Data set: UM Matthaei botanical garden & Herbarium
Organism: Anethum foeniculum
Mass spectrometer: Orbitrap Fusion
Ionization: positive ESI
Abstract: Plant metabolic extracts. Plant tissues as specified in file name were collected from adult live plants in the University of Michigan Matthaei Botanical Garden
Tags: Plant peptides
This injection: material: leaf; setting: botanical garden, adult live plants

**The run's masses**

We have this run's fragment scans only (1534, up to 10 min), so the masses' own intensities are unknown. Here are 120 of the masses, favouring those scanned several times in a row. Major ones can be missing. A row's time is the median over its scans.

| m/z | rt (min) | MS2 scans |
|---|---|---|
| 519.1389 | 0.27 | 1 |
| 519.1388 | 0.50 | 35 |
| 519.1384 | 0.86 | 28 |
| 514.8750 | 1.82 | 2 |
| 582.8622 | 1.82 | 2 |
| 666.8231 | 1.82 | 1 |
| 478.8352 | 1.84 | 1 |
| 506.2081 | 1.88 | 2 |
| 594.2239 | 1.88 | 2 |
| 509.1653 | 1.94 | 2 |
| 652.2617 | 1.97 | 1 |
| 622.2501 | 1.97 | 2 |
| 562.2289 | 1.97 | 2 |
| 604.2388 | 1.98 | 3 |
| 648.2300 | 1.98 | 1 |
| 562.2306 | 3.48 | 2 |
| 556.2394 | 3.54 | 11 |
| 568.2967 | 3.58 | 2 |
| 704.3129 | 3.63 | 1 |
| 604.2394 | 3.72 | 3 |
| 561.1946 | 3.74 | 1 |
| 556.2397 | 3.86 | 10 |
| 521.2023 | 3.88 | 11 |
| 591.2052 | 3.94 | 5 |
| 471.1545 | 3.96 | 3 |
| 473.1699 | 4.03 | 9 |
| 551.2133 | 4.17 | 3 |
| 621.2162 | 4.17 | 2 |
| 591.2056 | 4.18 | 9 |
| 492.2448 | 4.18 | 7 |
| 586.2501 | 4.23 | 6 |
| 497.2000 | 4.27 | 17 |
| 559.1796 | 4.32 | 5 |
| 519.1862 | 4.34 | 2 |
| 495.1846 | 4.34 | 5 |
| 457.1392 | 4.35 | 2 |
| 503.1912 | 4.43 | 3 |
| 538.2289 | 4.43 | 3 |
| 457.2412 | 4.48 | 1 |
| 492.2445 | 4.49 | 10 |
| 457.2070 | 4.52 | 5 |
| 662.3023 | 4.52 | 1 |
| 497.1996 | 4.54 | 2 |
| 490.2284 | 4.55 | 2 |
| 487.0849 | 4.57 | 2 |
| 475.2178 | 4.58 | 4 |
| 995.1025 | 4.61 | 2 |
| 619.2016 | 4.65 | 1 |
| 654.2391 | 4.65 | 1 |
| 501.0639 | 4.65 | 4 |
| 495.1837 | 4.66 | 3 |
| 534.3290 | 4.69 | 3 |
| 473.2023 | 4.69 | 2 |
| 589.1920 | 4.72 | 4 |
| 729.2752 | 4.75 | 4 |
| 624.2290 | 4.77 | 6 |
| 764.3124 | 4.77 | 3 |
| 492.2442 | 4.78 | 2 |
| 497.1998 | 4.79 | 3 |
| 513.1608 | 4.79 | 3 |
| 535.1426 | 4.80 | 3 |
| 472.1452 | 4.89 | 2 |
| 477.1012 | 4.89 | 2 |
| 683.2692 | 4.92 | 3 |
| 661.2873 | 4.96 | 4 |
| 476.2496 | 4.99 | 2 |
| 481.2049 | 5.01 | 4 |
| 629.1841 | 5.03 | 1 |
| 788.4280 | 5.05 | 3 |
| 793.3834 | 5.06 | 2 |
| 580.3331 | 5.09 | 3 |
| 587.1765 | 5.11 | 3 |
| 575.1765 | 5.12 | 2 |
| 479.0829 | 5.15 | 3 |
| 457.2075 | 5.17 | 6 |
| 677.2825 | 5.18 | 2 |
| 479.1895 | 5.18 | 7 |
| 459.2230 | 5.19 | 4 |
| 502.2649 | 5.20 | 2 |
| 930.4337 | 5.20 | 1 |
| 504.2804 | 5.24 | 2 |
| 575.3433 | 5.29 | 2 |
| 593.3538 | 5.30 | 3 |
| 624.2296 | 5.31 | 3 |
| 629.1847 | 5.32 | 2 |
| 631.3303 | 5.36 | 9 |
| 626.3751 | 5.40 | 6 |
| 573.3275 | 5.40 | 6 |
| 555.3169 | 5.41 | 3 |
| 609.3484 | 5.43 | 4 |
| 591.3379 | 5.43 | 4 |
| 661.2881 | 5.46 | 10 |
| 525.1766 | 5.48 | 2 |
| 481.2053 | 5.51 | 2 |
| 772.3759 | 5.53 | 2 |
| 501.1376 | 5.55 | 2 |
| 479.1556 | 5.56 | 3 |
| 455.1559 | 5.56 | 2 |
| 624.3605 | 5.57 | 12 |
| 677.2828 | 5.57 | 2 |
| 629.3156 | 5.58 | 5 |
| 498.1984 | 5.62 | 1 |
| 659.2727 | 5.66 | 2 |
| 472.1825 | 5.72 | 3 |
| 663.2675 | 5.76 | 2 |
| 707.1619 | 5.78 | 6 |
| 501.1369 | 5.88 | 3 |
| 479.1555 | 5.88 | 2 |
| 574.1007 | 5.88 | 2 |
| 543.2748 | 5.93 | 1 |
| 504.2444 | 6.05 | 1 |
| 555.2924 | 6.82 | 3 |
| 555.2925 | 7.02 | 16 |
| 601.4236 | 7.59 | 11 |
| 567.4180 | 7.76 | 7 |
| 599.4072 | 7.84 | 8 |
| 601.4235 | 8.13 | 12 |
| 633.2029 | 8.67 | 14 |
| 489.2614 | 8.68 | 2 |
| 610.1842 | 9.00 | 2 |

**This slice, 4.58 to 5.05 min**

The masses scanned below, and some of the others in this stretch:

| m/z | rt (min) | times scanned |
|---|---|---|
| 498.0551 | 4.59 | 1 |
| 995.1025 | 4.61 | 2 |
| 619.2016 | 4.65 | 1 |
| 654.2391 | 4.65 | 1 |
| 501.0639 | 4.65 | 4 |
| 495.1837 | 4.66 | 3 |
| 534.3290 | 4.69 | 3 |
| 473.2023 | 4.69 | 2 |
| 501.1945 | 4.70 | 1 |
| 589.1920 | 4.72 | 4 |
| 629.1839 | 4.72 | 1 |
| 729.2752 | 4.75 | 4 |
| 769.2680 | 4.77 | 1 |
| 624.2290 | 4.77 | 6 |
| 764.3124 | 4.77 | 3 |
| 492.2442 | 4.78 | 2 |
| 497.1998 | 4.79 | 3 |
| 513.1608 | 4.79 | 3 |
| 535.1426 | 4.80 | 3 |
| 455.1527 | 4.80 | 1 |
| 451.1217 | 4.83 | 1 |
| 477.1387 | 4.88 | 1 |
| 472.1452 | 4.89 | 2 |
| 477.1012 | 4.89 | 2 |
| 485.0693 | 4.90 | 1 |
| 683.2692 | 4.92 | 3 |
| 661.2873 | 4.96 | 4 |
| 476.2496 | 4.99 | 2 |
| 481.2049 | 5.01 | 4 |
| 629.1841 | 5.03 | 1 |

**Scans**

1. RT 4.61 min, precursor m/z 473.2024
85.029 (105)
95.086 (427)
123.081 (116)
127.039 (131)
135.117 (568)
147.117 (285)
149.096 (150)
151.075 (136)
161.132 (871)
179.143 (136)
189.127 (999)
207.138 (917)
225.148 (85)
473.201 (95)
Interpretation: C22H33O11+; most likely C22H32O11 as [M+H]+. No structure assigned.
Fragment ions: 473.201 = precursor; 225.148 = C13H21O3+; 207.138 = C13H19O2+; 189.127 = C13H17O+; 179.143 = C12H19O+; 161.132 = C12H17+; 151.075 = C9H11O2+; 149.096 = C10H13O+; 147.117 = C11H15+; 135.117 = C10H15+; 127.039 = C6H7O3+; 123.081 = C8H11O+; 95.086 = C7H11+; 85.029 = C4H5O2+

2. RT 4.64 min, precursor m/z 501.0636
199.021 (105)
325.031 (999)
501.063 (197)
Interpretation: Likely Quercetin-3-O-glucuronide, O=C(O)C1OC(Oc2c(-c3ccc(O)c(O)c3)oc3cc(O)cc(O)c3c2=O)C(O)C(O)C1O or a close isomer (C21H18O13, [M+Na]+). Class: Flavonoids.
Fragment ions: 501.063 = precursor; 325.031 = C15H10NaO7+ loss of C6H8O6; 199.021 = C6H8NaO6+

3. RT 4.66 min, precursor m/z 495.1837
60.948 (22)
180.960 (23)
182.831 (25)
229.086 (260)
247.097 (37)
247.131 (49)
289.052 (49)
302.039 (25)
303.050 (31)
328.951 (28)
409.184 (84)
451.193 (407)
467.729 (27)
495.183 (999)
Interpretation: Appears at about the same time as scan 1, and the two masses fit one molecule, C22H32O11, as [M+H]+ there and [M+Na]+ here. That would make the ion C22H32NaO11+.
Fragment ions: 495.183 = precursor; 451.193 = C21H32NaO9+ loss of CO2; 409.184 = C19H30NaO8+ loss of C3H2O3; 289.052 = C9H14NaO9+; 247.131 = C13H20NaO3+; 247.097 = C14H15O4+; 229.086 = C14H13O3+

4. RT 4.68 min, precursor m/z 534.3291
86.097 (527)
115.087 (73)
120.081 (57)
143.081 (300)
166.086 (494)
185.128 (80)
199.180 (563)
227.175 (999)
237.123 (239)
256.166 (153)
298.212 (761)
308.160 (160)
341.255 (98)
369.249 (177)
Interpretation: C27H44N5O6+; most likely C27H43N5O6 as [M+H]+. No structure assigned. Class: Polypeptides.
Candidates for C27H43N5O6 [M+H]+, with the chance of each: 0.08 CC(C)CC(N)C(=O)NC(CC(C)C)C(=O)NC(C)C(=O)NC(C)C(=O)NC(Cc1ccccc1)C(=O)O (in silico); 0.03 CCC(C)C(N)C(=O)NC(CC(C)C)C(=O)NC(C)C(=O)NC(C)C(=O)NC(Cc1ccccc1)C(=O)O (in silico); 0.89 something else
Fragment ions: 369.249 = C18H33N4O4+ loss of C9H11NO2; 341.255 = C17H33N4O3+ loss of C10H11NO3; 308.160 = C15H22N3O4+; 298.212 = C15H28N3O3+; 256.166 = C12H22N3O3+; 237.123 = C12H17N2O3+; 227.175 = C12H23N2O2+; 199.180 = C11H23N2O+; 185.128 = C9H17N2O2+; 166.086 = C9H12NO2+; 143.081 = C6H11N2O2+; 120.081 = C8H10N+; 115.087 = C5H11N2O+; 86.097 = C5H12N+

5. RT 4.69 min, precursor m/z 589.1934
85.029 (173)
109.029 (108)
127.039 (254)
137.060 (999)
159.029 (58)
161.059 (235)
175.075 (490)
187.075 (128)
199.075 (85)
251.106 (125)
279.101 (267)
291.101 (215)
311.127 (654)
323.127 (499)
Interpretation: The ion is C29H33O13+.
Fragment ions: 323.127 = C20H19O4+; 311.127 = C19H19O4+; 291.101 = C19H15O3+; 279.101 = C18H15O3+; 251.106 = C17H15O2+; 199.075 = C13H11O2+; 187.075 = C12H11O2+; 175.075 = C11H11O2+; 161.059 = C10H9O2+; 159.029 = C6H7O5+; 137.060 = C8H9O2+; 127.039 = C6H7O3+; 109.029 = C6H5O2+; 85.029 = C4H5O2+

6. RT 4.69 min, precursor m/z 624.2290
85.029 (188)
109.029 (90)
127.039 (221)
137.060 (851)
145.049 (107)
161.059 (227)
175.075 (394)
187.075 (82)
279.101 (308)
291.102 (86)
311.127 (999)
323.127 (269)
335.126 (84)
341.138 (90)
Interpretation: C29H38NO14+; most likely C29H34O14 as [M+NH4]+. No structure assigned. Class: 2-arylbenzofuran flavonoids.
Fragment ions: 341.138 = C20H21O5+; 335.126 = C21H19O4+; 323.127 = C20H19O4+; 311.127 = C19H19O4+; 291.102 = C19H15O3+; 279.101 = C18H15O3+; 187.075 = C12H11O2+; 175.075 = C11H11O2+; 161.059 = C10H9O2+; 145.049 = C6H9O4+; 137.060 = C8H9O2+; 127.039 = C6H7O3+; 109.029 = C6H5O2+; 85.029 = C4H5O2+

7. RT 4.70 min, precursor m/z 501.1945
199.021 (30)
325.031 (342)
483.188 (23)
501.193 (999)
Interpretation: The ion is C21H34NaO12+. This scan alone may not settle the call.

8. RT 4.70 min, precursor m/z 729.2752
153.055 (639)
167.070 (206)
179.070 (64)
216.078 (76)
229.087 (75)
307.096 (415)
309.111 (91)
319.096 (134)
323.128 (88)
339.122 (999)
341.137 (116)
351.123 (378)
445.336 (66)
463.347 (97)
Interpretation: The ion is C37H45O15+.
Fragment ions: 351.123 = C21H19O5+; 341.137 = C20H21O5+; 339.122 = C20H19O5+; 323.128 = C20H19O4+; 319.096 = C20H15O4+; 309.111 = C19H17O4+; 307.096 = C19H15O4+; 229.087 = C14H13O3+; 179.070 = C10H11O3+; 167.070 = C9H11O3+; 153.055 = C8H9O3+

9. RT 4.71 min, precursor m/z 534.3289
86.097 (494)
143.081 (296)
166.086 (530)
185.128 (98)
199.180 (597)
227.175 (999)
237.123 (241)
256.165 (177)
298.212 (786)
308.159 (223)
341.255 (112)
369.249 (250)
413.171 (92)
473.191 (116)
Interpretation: C27H44N5O6+; most likely C27H43N5O6 as [M+H]+. No structure assigned. Class: Polypeptides.
Candidates for C27H43N5O6 [M+H]+, with the chance of each: 0.08 CC(C)CC(N)C(=O)NC(CC(C)C)C(=O)NC(C)C(=O)NC(C)C(=O)NC(Cc1ccccc1)C(=O)O (in silico); 0.03 CCC(C)C(N)C(=O)NC(CC(C)C)C(=O)NC(C)C(=O)NC(C)C(=O)NC(Cc1ccccc1)C(=O)O (in silico); 0.89 something else
Fragment ions: 369.249 = C18H33N4O4+ loss of C9H11NO2; 341.255 = C17H33N4O3+ loss of C10H11NO3; 308.159 = C15H22N3O4+; 298.212 = C15H28N3O3+; 256.165 = C12H22N3O3+; 237.123 = C12H17N2O3+; 227.175 = C12H23N2O2+; 199.180 = C11H23N2O+; 185.128 = C9H17N2O2+; 166.086 = C9H12NO2+; 143.081 = C6H11N2O2+; 86.097 = C5H12N+

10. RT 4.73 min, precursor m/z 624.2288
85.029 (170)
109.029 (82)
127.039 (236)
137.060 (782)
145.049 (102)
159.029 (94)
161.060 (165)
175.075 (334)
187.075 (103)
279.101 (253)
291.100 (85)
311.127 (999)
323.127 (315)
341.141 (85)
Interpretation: C29H38NO14+; most likely C29H34O14 as [M+NH4]+. No structure assigned. Class: 2-arylbenzofuran flavonoids.
Fragment ions: 323.127 = C20H19O4+; 311.127 = C19H19O4+; 279.101 = C18H15O3+; 187.075 = C12H11O2+; 175.075 = C11H11O2+; 161.060 = C10H9O2+; 159.029 = C6H7O5+; 145.049 = C6H9O4+; 137.060 = C8H9O2+; 127.039 = C6H7O3+; 109.029 = C6H5O2+; 85.029 = C4H5O2+

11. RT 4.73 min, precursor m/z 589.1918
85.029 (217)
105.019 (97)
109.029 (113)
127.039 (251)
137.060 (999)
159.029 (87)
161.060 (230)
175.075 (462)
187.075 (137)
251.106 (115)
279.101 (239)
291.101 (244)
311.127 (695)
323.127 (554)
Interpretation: The ion is C29H33O13+.
Fragment ions: 323.127 = C20H19O4+; 311.127 = C19H19O4+; 291.101 = C19H15O3+; 279.101 = C18H15O3+; 187.075 = C12H11O2+; 175.075 = C11H11O2+; 161.060 = C10H9O2+; 159.029 = C6H7O5+; 137.060 = C8H9O2+; 127.039 = C6H7O3+; 109.029 = C6H5O2+; 105.019 = C3H5O4+; 85.029 = C4H5O2+

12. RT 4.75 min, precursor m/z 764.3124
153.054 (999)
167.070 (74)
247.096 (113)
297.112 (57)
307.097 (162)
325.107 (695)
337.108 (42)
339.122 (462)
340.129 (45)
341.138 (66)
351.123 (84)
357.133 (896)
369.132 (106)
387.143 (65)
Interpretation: [M+NH4]+ of C37H46O16; a weak lead is COc1cc(C(O)C(CO)Oc2c(OC)cc(C3Oc4c(OC)cc(C=CCO)cc4C3COC3OC(CO)C(O)C(O)C3O)cc2OC)ccc1O or something close to it. Class: 2-arylbenzofuran flavonoids.
Candidates for C37H46O16 [M+NH4]+, with the chance of each: 0.13 COc1cc(C(O)C(CO)Oc2c(OC)cc(C3Oc4c(OC)cc(C=CCO)cc4C3COC3OC(CO)C(O)C(O)C3O)cc2OC)ccc1O; 0.03 COc1cc(C(O)C(CO)Oc2c(OC)cc(C3Oc4c(OC)cc(C=CCO)cc4C3CO)cc2OC)ccc1OC1OC(CO)C(O)C(O)C1O (in silico); 0.84 something else
Fragment ions: 387.143 = C21H23O7+; 369.132 = C21H21O6+; 357.133 = C20H21O6+; 351.123 = C21H19O5+; 341.138 = C20H21O5+; 339.122 = C20H19O5+; 337.108 = C20H17O5+; 325.107 = C19H17O5+; 307.097 = C19H15O4+; 297.112 = C18H17O4+; 247.096 = C14H15O4+; 167.070 = C9H11O3+; 153.054 = C8H9O3+

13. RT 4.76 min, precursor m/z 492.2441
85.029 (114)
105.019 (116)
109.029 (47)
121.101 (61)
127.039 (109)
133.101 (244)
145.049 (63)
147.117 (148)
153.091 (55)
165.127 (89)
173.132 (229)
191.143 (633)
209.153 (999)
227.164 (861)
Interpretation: C22H38NO11+; most likely C22H34O11 as [M+NH4]+. No structure assigned.
Fragment ions: 227.164 = C13H23O3+; 209.153 = C13H21O2+; 191.143 = C13H19O+; 173.132 = C13H17+; 165.127 = C11H17O+; 153.091 = C9H13O2+; 147.117 = C11H15+; 145.049 = C6H9O4+; 133.101 = C10H13+; 127.039 = C6H7O3+; 121.101 = C9H13+; 109.029 = C6H5O2+; 105.019 = C3H5O4+; 85.029 = C4H5O2+

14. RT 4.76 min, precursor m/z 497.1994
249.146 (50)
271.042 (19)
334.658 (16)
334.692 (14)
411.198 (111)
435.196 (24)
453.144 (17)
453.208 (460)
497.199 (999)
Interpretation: Elutes with scan 13, and together they fit one molecule, C22H34O11, as [M+NH4]+ there and [M+Na]+ here. The ion is then C22H34NaO11+.
Fragment ions: 497.199 = precursor; 453.208 = C21H34NaO9+ loss of CO2; 411.198 = C19H32NaO8+ loss of C3H2O3; 271.042 = C9H12NaO8+; 249.146 = C13H22NaO3+

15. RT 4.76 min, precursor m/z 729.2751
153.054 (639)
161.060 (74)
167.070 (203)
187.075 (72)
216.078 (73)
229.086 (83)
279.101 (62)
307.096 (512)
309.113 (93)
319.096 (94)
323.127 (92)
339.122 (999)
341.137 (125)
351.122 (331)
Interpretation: Appears at about the same time as scan 12, and together they fit one molecule, C37H46O16, as [M+NH4]+ there and [M+H-H2O]+ here. That would make the ion C37H45O15+.
Fragment ions: 351.122 = C21H19O5+; 341.137 = C20H21O5+; 339.122 = C20H19O5+; 323.127 = C20H19O4+; 319.096 = C20H15O4+; 309.113 = C19H17O4+; 307.096 = C19H15O4+; 279.101 = C18H15O3+; 229.086 = C14H13O3+; 187.075 = C12H11O2+; 167.070 = C9H11O3+; 161.060 = C10H9O2+; 153.054 = C8H9O3+

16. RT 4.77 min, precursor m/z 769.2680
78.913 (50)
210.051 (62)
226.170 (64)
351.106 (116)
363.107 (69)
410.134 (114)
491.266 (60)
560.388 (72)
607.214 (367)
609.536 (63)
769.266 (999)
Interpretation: Appears at about the same time as scan 12, and the two masses fit one molecule, C37H46O16, as [M+NH4]+ there and [M+Na]+ here. Without that clue: [M+Na]+ of C37H46O16; a weak lead is COc1cc(C2OC(c3cc(OC)c(OC(CO)C(O)c4ccc(OC5OC(CO)C(O)C(O)C5O)c(OC)c4)c(OC)c3)C3COCC23)ccc1O or something close to it. This scan alone may not settle the call.
Fragment ions: 769.266 = precursor; 607.214 = C31H36NaO11+ loss of C6H10O5; 491.266 = C27H39O8+; 410.134 = C21H23NaO7+•

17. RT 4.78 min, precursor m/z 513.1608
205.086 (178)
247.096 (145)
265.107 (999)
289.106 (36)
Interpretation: C23H29O13+; most likely C23H28O13 as [M+H]+. No structure assigned.
Fragment ions: 265.107 = C14H17O5+; 247.096 = C14H15O4+; 205.086 = C12H13O3+

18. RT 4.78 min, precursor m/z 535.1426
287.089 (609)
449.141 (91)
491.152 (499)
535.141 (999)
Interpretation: Comes out with scan 17, and together they fit one molecule, C23H28O13, as [M+H]+ there and [M+Na]+ here. The ion is then C23H28NaO13+.
Fragment ions: 535.141 = precursor; 491.152 = C22H28NaO11+ loss of CO2; 449.141 = C20H26NaO10+ loss of C3H2O3; 287.089 = C14H16NaO5+

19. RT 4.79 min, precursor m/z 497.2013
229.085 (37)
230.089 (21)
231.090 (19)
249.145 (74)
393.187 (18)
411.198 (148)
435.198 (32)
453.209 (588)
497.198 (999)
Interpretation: Comes out with scan 13, and together they fit one molecule, C22H34O11, as [M+NH4]+ there and [M+Na]+ here. So this ion is probably C22H34NaO11+.
Fragment ions: 497.198 = precursor; 453.209 = C21H34NaO9+ loss of CO2; 435.198 = C21H32NaO8+ loss of CH2O3; 411.198 = C19H32NaO8+ loss of C3H2O3; 249.145 = C13H22NaO3+; 229.085 = C14H13O3+

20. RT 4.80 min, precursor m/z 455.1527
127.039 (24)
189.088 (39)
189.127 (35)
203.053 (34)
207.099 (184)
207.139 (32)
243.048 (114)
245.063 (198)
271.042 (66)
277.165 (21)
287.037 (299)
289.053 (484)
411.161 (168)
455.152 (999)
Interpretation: C19H28NaO11+; most likely C19H28O11 as [M+Na]+. No structure assigned.
Fragment ions: 455.152 = precursor; 411.161 = C18H28NaO9+ loss of CO2; 289.053 = C9H14NaO9+ loss of C10H14O2; 287.037 = C9H12NaO9+ loss of C10H16O2; 277.165 = C13H25O6+ loss of C6H3NaO5; 271.042 = C9H12NaO8+ loss of C10H16O3; 245.063 = C8H14NaO7+; 243.048 = C8H12NaO7+; 207.139 = C13H19O2+; 207.099 = C10H16NaO3+; 203.053 = C6H12NaO6+; 189.127 = C13H17O+; 189.088 = C10H14NaO2+; 127.039 = C6H7O3+

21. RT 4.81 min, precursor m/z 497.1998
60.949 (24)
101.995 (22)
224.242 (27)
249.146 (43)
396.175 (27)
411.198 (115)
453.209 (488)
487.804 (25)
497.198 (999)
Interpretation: Elutes with scan 13, and the two masses fit one molecule, C22H34O11, as [M+NH4]+ there and [M+Na]+ here. The ion is then C22H34NaO11+.
Fragment ions: 497.198 = precursor; 453.209 = C21H34NaO9+ loss of CO2; 411.198 = C19H32NaO8+ loss of C3H2O3; 249.146 = C13H22NaO3+

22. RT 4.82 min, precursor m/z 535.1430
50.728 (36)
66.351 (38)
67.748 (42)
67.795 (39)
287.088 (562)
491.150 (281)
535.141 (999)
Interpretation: Appears at about the same time as scan 17, and together they fit one molecule, C23H28O13, as [M+H]+ there and [M+Na]+ here. The ion is then C23H28NaO13+.
Fragment ions: 535.141 = precursor; 287.088 = C14H16NaO5+

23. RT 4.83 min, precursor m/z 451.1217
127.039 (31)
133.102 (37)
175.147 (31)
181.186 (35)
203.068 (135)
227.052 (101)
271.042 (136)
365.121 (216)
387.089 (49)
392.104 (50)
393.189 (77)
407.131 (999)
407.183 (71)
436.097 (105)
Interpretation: Precursor loses CO2 to 407.131, C3H2O3 to 365.121. Candidate ion formulas, none certain: C19H24NaO11+ 0.76. Top candidate: [M+Na]+ of C19H24O11. Assuming C19H24NaO11+: fragments: 407.131 C18H24NaO9+, 387.089 C14H20NaO11+, 365.121 C16H22NaO8+, 271.042 C9H12NaO8+, 227.052 C8H12NaO6+, 203.068 C10H12NaO3+. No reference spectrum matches.

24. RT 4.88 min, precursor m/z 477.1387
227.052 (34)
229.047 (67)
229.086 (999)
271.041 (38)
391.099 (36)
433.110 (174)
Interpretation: Ion formula probably C23H25O11+.
Fragment ions: 229.086 = C14H13O3+

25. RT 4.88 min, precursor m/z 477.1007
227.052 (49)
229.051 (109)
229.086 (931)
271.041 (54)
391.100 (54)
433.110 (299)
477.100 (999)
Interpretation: Precursor loses CO2 to 433.110. Candidate ion formulas, none certain: C26H21O7S+ 0.53; C17H21N2O14+ 0.12. Top candidate: [M+H]+ of C26H20O7S. Assuming C26H21O7S+: assigned ions: 433.110 C25H21O5S+, 391.100 C23H19O4S+, 271.041 C15H11O3S+, 229.086 C14H13O3+, 229.051 C13H9O4+, 227.052 C14H11OS+. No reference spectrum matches.

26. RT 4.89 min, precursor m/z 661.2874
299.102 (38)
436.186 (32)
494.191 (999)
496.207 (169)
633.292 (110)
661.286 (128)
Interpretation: C35H41N4O9+; most likely C35H40N4O9 as [M+H]+. No structure assigned. This scan alone may not settle the call.
Fragment ions: 661.286 = precursor; 633.292 = C34H41N4O8+ loss of CO; 496.207 = C26H30N3O7+ loss of C9H11NO2; 494.191 = C26H28N3O7+ loss of C9H13NO2

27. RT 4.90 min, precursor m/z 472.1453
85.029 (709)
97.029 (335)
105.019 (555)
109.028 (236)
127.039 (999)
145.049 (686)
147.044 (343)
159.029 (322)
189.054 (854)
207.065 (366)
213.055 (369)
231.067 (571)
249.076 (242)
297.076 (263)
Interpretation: The ion is C20H26NO12+.
Fragment ions: 297.076 = C17H13O5+; 249.076 = C13H13O5+; 231.067 = C16H9NO+•; 213.055 = C13H9O3+; 207.065 = C11H11O4+; 189.054 = C11H9O3+; 159.029 = C6H7O5+; 147.044 = C9H7O2+; 145.049 = C6H9O4+; 127.039 = C6H7O3+; 109.028 = C6H5O2+; 105.019 = C3H5O4+; 97.029 = C5H5O2+; 85.029 = C4H5O2+

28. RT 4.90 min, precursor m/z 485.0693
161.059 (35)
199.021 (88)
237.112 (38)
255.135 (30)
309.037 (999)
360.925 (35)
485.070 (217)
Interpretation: C21H18NaO12+; most likely C21H18O12 as [M+Na]+. No structure assigned.
Candidates for C21H18O12 [M+Na]+, with the chance of each: 0.17 kaempferol 5-O-glucuronide, O=C(O)C1OC(Oc2cc(O)cc3oc(-c4ccc(O)cc4)c(O)c(=O)c23)C(O)C(O)C1O; 0.05 O=C(O)C1OC(Oc2c(-c3ccc(O)c(O)c3)oc3cccc(O)c3c2=O)C(O)C(O)C1O; 0.78 something else
Fragment ions: 485.070 = precursor; 309.037 = C15H10NaO6+ loss of C6H8O6; 199.021 = C6H8NaO6+

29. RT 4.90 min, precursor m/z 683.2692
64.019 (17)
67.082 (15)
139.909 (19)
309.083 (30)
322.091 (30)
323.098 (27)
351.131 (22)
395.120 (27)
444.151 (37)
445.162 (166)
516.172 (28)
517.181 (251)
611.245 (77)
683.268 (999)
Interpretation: Comes out with scan 26, and together they fit one molecule, C35H40N4O9, as [M+H]+ there and [M+Na]+ here. From this scan alone: Ion formula probably C36H43O13+. Another ion of the same compound would help confirm this.

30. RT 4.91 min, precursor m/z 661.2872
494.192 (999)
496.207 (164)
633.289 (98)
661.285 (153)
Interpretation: C35H41N4O9+; most likely C35H40N4O9 as [M+H]+. No structure assigned. Class: Tetrapyrroles and derivatives. This scan alone may not settle the call.
Fragment ions: 661.285 = precursor; 633.289 = C34H41N4O8+ loss of CO; 496.207 = C26H30N3O7+ loss of C9H11NO2; 494.192 = C26H28N3O7+ loss of C9H13NO2

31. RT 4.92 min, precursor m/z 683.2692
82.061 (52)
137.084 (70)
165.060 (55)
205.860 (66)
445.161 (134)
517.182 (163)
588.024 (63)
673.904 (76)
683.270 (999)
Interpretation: Elutes with scan 26, and together they fit one molecule, C35H40N4O9, as [M+H]+ there and [M+Na]+ here. From this scan alone: Ion formula probably C36H43O13+. Another ion of the same compound would help confirm this.

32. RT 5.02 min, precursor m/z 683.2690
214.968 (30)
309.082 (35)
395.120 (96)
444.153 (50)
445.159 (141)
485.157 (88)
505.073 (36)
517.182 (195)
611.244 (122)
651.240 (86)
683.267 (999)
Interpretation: Appears at about the same time as scan 26, and together they fit one molecule, C35H40N4O9, as [M+H]+ there and [M+Na]+ here. That would make the ion C35H40N4NaO9+.
Fragment ions: 683.267 = precursor; 651.240 = C34H36N4NaO8+ loss of CH4O; 517.182 = C28H30NaO8+ loss of C7H10N4O; 444.153 = C23H23N3NaO5+; 214.968 = C4H2NNaO8+•

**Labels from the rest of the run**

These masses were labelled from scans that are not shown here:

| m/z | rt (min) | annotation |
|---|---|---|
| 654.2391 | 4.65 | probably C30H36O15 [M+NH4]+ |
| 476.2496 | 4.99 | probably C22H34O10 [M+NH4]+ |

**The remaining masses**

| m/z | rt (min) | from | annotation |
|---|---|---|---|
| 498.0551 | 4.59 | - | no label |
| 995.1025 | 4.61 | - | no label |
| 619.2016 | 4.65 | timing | probably [M+H-H2O]+ of the molecule that gives 654.2391 (C30H36O15) |
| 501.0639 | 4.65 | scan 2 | likely Quercetin-3-O-glucuronide or an isomer, C21H18O13 [M+Na]+ |
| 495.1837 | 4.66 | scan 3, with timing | probably [M+Na]+ of the molecule that gives 473.2023 (C22H32O11) |
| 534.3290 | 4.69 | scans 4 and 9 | probably C27H43N5O6 [M+H]+ |
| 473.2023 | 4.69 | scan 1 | probably C22H32O11 [M+H]+ |
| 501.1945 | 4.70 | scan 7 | probably C21H34NaO12+ |
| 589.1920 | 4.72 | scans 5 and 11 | C29H33O13+ |
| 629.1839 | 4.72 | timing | probably [M+Na]+ of the molecule that gives 624.2290 (C29H34O14) |
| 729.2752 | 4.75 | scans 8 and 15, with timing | probably [M+H-H2O]+ of the molecule that gives 764.3124 (C37H46O16) |
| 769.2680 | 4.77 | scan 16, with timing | tentatively COc1cc(C2OC(c3cc(OC)c(OC(CO)C(O)c4ccc(OC5OC(CO)C(O)C(O)C5O)c(OC)c4)c(OC)c3)C3COCC23)ccc1O or an isomer, C37H46O16 [M+Na]+, though it may just be [M+Na]+ of the molecule that gives 764.3124 (C37H46O16) |
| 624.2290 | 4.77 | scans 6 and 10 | probably C29H34O14 [M+NH4]+ |
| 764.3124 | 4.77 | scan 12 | tentatively COc1cc(C(O)C(CO)Oc2c(OC)cc(C3Oc4c(OC)cc(C=CCO)cc4C3COC3OC(CO)C(O)C(O)C3O)cc2OC)ccc1O or an isomer, C37H46O16 [M+NH4]+ |
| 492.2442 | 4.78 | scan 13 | probably C22H34O11 [M+NH4]+ |
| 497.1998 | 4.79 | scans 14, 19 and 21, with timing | probably [M+Na]+ of the molecule that gives 492.2442 (C22H34O11) |
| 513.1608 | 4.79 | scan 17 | probably C23H28O13 [M+H]+ |
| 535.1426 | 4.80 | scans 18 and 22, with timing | probably [M+Na]+ of the molecule that gives 513.1608 (C23H28O13) |
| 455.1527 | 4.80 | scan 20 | probably C19H28O11 [M+Na]+ |
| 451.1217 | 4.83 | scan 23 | no label |
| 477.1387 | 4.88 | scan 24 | tentatively C23H25O11+ |
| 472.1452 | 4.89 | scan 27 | C20H26NO12+ |
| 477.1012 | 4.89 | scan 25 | no label |
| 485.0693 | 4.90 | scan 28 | probably C21H18O12 [M+Na]+ |
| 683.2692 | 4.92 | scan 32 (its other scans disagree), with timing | probably [M+Na]+ of the molecule that gives 661.2873 (C35H40N4O9) |
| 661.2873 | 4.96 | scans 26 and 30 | probably C35H40N4O9 [M+H]+ |
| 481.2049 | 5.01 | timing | probably [M+Na]+ of the molecule that gives 476.2496 (C22H34O10) |
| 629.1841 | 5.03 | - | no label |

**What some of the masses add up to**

- At 4.65 min, 2 masses probably come from one molecule, C30H36O15: 654.2391 [M+NH4]+ and 619.2016 [M+H-H2O]+.
- At 4.69 min, 2 masses probably come from one molecule, C22H32O11: 473.2023 [M+H]+ and 495.1837 [M+Na]+.
- At 4.77 min, 2 masses probably come from one molecule, C29H34O14: 624.2290 [M+NH4]+ and 629.1839 [M+Na]+.
- At 4.77 min, 2 masses probably come from one molecule, tentatively COc1cc(C(O)C(CO)Oc2c(OC)cc(C3Oc4c(OC)cc(C=CCO)cc4C3COC3OC(CO)C(O)C(O)C3O)cc2OC)ccc1O or an isomer (C37H46O16): 764.3124 [M+NH4]+ and 729.2752 [M+H-H2O]+.
- At 4.78 min, 2 masses probably come from one molecule, C22H34O11: 492.2442 [M+NH4]+ and 497.1998 [M+Na]+.
- At 4.79 min, 2 masses probably come from one molecule, C23H28O13: 513.1608 [M+H]+ and 535.1426 [M+Na]+.
- At 4.96 min, 2 masses probably come from one molecule, C35H40N4O9: 661.2873 [M+H]+ and 683.2692 [M+Na]+.
- At 4.99 min, 2 masses probably come from one molecule, C22H34O10: 476.2496 [M+NH4]+ and 481.2049 [M+Na]+.